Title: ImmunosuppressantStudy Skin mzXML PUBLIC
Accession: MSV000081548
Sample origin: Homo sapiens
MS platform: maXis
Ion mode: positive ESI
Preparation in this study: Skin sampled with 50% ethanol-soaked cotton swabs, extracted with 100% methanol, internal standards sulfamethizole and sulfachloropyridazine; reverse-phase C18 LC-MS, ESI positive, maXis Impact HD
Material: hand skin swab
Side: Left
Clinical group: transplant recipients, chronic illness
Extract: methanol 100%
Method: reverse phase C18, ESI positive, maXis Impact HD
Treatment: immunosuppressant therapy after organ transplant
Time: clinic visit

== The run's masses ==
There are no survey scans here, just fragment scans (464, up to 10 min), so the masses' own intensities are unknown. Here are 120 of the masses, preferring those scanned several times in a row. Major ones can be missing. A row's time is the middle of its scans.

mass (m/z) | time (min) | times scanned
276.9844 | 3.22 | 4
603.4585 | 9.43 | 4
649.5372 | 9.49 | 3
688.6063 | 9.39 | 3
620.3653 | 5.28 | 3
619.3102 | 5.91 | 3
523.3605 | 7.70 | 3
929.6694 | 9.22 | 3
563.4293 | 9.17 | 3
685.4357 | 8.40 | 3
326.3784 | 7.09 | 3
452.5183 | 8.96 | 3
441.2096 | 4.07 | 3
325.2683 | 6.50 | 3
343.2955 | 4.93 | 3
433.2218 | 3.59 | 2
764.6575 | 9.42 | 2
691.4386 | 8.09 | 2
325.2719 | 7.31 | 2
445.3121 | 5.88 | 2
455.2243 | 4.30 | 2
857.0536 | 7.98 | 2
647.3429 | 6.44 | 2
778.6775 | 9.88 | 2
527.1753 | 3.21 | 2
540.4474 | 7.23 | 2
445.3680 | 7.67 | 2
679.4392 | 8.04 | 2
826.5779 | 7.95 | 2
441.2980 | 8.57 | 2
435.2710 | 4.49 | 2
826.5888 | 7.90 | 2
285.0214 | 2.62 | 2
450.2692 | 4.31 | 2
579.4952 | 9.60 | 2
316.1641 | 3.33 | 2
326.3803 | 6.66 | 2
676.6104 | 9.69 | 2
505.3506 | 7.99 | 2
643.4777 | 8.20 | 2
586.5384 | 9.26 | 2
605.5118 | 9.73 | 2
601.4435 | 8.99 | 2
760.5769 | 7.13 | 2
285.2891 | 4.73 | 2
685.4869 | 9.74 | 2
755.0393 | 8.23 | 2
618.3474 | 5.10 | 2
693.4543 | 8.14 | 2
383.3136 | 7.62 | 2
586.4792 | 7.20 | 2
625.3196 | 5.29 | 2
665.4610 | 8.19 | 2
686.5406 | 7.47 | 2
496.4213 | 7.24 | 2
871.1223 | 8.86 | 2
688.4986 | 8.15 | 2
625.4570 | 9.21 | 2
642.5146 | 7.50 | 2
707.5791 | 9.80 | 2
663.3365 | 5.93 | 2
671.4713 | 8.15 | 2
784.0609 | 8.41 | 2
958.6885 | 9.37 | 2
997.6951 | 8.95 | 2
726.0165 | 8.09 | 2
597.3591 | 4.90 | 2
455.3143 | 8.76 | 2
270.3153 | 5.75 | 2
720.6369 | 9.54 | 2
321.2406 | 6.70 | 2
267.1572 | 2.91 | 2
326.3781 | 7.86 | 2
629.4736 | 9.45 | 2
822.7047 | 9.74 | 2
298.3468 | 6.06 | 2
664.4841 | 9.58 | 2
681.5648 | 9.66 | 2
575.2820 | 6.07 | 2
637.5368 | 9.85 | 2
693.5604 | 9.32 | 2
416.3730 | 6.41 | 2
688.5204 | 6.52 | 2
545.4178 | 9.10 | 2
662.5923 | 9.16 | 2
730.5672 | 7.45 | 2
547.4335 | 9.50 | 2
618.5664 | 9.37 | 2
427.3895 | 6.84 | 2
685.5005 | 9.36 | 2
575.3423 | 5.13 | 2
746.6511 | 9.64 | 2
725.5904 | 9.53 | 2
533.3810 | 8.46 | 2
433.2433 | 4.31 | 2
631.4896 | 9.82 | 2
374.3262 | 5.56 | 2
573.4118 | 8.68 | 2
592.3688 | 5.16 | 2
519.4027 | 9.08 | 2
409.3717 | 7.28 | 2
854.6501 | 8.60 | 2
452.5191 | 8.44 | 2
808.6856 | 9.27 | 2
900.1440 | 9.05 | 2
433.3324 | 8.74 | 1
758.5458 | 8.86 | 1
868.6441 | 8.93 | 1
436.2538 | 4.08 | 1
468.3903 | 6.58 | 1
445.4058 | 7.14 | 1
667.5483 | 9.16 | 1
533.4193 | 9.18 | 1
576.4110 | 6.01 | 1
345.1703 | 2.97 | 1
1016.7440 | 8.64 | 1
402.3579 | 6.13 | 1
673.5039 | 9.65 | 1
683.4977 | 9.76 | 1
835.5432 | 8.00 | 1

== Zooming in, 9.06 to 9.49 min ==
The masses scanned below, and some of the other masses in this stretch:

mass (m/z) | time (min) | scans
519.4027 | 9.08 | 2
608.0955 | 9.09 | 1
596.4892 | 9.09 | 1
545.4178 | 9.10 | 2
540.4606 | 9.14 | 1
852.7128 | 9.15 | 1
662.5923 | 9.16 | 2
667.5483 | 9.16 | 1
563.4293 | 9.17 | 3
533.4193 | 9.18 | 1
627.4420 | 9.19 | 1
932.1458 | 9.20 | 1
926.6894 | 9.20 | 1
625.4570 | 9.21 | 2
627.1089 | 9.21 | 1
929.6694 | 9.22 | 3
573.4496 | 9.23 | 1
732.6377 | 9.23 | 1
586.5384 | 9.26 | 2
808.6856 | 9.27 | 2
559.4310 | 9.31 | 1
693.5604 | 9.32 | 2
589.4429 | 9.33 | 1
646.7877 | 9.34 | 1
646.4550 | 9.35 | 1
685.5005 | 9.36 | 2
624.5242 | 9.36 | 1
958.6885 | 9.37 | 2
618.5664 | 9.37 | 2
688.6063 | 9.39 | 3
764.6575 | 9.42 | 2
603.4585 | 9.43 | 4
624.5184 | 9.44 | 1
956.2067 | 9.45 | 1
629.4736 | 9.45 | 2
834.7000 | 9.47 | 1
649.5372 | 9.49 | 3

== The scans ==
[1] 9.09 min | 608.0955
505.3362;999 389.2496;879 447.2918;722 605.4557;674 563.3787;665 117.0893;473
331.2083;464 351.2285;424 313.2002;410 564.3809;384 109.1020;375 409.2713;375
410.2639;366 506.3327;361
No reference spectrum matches. No confident formula. Low-mass fragments fit 109.1020 C8H13+.

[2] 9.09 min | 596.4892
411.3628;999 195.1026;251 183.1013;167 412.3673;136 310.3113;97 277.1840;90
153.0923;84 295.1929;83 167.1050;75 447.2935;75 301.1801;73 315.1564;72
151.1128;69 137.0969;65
Tentative composition C35H66NO6+. A better scan would help confirm this. Some main peaks are unassigned, so the spectrum may be mixed.

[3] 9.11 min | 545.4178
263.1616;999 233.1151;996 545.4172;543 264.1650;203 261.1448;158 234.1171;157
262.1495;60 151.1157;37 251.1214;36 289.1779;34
Tentative composition C34H57O5+. A better scan would help confirm this.

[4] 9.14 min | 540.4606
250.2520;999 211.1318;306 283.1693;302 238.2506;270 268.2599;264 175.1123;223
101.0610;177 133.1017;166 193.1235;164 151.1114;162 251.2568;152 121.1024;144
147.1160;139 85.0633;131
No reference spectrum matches. No confident formula. Low-mass fragments fit 133.1017 C10H13+.

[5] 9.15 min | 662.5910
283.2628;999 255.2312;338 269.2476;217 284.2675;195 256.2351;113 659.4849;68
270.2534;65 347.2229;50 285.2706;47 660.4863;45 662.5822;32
Tentatively CCCCCCCCCCCCCCCC(=O)OCCOCCOCCOCCOCCOCCCCCCCCCCCC or a related isomer (C38H76O7, [M+NH4]+).
Peaks:
- 283.2628 C18H35O2+
- 269.2476 C17H33O2+
- 255.2312 C16H31O2+

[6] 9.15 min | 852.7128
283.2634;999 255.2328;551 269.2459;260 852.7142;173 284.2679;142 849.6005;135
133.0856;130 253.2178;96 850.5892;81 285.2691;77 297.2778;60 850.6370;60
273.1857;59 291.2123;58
Likely formula C47H94O11 ([M+NH4]+, ion C47H98NO11+).
Peaks:
- 852.7142 C47H98NO11+ (precursor)
- 297.2778 C19H37O2+
- 291.2123 C22H27+
- 283.2634 C18H35O2+
- 273.1857 C18H25O2+
- 269.2459 C17H33O2+
- 255.2328 C16H31O2+
- 253.2178 C16H29O2+
Candidates for C47H94O11 [M+NH4]+, with the chance of each:
- 0.47 CCCCCCCCCCCCCCCC(=O)OCCOCCOCCOCCOCCOCCOCCOCCOCCOCCCCCCCCCCCCC
- 0.53 something else

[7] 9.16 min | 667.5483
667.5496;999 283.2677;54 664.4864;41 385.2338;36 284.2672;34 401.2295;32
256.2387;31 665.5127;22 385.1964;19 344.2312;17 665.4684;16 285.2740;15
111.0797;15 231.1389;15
Comes out with scan 5, and the two masses fit one molecule, C38H76O7, as [M+NH4]+ there and [M+Na]+ here. Going by this scan only: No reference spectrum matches. No confident formula.

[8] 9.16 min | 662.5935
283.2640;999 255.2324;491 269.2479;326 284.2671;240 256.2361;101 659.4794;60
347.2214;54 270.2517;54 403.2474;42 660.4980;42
Tentatively CCCCCCCCCCCCCCCC(=O)OCCOCCOCCOCCOCCOCCCCCCCCCCCC or a related isomer (C38H76O7, [M+NH4]+).
Peaks:
- 283.2640 C18H35O2+
- 269.2479 C17H33O2+
- 255.2324 C16H31O2+

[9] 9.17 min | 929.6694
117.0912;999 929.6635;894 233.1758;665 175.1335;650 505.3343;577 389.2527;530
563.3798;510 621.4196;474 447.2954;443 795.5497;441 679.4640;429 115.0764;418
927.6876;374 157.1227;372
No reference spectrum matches. No confident formula. Low-mass fragments fit 157.1227 C9H17O2+, 115.0764 C6H11O2+.

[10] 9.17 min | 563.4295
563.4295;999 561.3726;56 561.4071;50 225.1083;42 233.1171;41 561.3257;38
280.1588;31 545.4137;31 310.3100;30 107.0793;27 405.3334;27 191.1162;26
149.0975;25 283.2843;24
Tentative composition C32H60NaO6+. A better scan would help confirm this.

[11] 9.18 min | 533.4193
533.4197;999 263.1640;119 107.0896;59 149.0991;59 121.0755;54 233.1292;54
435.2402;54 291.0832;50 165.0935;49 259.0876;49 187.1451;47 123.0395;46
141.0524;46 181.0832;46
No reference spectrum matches. No confident formula. Low-mass fragments fit 121.0755 C7H9N2+.

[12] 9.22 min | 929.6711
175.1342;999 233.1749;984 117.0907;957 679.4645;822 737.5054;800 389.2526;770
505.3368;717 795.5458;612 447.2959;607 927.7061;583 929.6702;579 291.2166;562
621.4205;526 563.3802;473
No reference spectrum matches. No confident formula.

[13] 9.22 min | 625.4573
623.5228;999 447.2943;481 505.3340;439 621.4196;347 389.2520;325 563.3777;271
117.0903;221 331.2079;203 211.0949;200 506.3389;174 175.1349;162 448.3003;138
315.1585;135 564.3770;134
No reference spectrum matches. No confident formula.

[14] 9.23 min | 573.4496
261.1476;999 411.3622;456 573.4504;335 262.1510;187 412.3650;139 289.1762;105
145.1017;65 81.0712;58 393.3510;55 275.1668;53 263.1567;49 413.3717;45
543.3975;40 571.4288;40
Tentative composition C36H61O5+. A better scan would help confirm this.
Peaks:
- 573.4504 C36H61O5+ (precursor)
- 411.3622 C29H47O+ (loss of C7H14O4)
- 393.3510 C29H45+ (loss of C7H16O5)
- 261.1476 C16H21O3+
- 145.1017 C11H13+

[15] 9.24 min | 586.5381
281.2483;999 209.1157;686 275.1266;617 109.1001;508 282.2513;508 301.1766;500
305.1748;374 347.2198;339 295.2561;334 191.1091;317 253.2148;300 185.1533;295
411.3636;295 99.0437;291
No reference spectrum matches. No confident formula.

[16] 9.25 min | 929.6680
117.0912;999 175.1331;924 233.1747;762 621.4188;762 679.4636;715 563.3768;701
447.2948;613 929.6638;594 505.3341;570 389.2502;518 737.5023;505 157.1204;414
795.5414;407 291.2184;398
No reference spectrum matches. No confident formula.

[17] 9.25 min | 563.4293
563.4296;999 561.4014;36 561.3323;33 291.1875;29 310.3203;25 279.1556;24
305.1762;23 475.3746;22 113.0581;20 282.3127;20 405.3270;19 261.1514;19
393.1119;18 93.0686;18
Tentative composition C32H60NaO6+. A better scan would help confirm this.

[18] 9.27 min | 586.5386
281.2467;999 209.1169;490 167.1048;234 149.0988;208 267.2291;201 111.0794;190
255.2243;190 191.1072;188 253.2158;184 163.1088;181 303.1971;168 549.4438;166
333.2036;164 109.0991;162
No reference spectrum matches. Ranked ion formulas (unconfirmed): C35H72NO5+, score 0.46.

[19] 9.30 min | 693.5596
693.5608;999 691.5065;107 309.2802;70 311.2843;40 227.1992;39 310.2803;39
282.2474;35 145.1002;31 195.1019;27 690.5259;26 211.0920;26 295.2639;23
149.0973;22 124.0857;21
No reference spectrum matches. No confident formula.

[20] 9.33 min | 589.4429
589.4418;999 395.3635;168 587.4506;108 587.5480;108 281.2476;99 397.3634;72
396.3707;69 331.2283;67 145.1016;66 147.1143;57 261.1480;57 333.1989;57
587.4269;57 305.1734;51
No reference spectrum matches. No confident formula. Low-mass fragments fit 145.1016 C11H13+.

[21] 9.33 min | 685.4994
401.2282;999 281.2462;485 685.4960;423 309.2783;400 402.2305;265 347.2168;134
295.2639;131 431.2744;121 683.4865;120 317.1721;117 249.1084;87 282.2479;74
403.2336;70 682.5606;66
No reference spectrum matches. Ranked ion formulas (unconfirmed): C37H69N2O9+, score 0.21.

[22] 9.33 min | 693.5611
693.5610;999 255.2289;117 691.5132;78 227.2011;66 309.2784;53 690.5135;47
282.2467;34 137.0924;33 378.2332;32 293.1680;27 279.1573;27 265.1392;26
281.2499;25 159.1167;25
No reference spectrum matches. No confident formula. Low-mass fragments fit 159.1167 C12H15+.

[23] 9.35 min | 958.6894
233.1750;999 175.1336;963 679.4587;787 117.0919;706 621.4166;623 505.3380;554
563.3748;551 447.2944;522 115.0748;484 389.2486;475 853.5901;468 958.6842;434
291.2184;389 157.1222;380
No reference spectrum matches. No confident formula. Low-mass fragments fit 117.0919 C6H13O2+.

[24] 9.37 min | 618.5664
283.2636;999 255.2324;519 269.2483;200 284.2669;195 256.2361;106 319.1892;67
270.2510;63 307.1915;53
Likely formula C36H72O6 ([M+NH4]+, ion C36H76NO6+).
Peaks:
- 283.2636 C18H35O2+
- 269.2483 C17H33O2+
- 255.2324 C16H31O2+
Candidates for C36H72O6 [M+NH4]+, with the chance of each:
- 0.26 2-[2-[2-(2-dodecoxyethoxy)ethoxy]ethoxy]ethyl hexadecanoate, CCCCCCCCCCCCCCCC(=O)OCCOCCOCCOCCOCCCCCCCCCCCC
- 0.09 CCCCCCCCCCCCCCCCCCCCCCCCCCCC(=O)OCCOCCOCCOCCO (in silico)
- 0.65 something else

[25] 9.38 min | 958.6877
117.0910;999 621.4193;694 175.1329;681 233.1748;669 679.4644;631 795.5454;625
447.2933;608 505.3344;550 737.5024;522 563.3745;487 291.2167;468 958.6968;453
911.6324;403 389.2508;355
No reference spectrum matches. No confident formula.

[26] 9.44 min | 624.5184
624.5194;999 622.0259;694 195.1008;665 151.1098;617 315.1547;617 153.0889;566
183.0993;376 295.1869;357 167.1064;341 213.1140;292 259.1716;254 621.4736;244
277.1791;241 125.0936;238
Tentative composition C37H70NO6+. A better scan would help confirm this.

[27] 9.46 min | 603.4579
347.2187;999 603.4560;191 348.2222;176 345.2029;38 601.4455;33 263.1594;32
Tentative composition C37H63O6+. A better scan would help confirm this.

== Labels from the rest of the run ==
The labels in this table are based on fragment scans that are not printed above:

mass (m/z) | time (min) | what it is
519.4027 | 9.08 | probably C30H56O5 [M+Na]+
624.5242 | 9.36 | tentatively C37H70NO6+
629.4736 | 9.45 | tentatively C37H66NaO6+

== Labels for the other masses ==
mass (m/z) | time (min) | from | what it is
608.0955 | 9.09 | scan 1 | unknown
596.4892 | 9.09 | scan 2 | tentatively C35H66NO6+ (the spectrum may be mixed)
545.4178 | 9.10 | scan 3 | tentatively C34H57O5+
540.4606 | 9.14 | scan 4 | unknown
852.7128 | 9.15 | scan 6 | probably C47H94O11 [M+NH4]+
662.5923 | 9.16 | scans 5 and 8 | tentatively CCCCCCCCCCCCCCCC(=O)OCCOCCOCCOCCOCCOCCCCCCCCCCCC or an isomer, C38H76O7 [M+NH4]+, usually a lab contaminant
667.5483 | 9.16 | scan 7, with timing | probably [M+Na]+ of the molecule that gives 662.5923 (C38H76O7), usually a lab contaminant
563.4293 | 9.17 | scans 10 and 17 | tentatively C32H60NaO6+
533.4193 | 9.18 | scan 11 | unknown
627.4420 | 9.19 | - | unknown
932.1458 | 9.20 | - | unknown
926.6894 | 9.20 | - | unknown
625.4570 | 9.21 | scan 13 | unknown
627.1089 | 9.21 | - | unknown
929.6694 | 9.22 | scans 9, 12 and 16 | unknown
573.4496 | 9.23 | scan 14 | tentatively C36H61O5+
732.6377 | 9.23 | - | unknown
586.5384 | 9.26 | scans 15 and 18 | unknown
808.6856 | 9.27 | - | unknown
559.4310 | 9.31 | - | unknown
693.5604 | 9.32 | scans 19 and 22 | unknown
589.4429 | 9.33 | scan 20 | unknown
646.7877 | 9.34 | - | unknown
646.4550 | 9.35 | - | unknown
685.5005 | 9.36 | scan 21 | unknown
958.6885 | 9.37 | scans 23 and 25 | unknown
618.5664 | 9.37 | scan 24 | probably C36H72O6 [M+NH4]+
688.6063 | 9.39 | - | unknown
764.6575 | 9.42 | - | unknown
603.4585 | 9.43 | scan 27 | tentatively C37H63O6+
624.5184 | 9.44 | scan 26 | tentatively C37H70NO6+
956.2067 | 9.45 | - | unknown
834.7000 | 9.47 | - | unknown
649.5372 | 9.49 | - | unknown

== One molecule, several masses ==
- At 9.16 min, 2 masses probably come from one molecule, tentatively CCCCCCCCCCCCCCCC(=O)OCCOCCOCCOCCOCCOCCCCCCCCCCCC or an isomer (C38H76O7), usually a lab contaminant: 662.5923 [M+NH4]+ and 667.5483 [M+Na]+.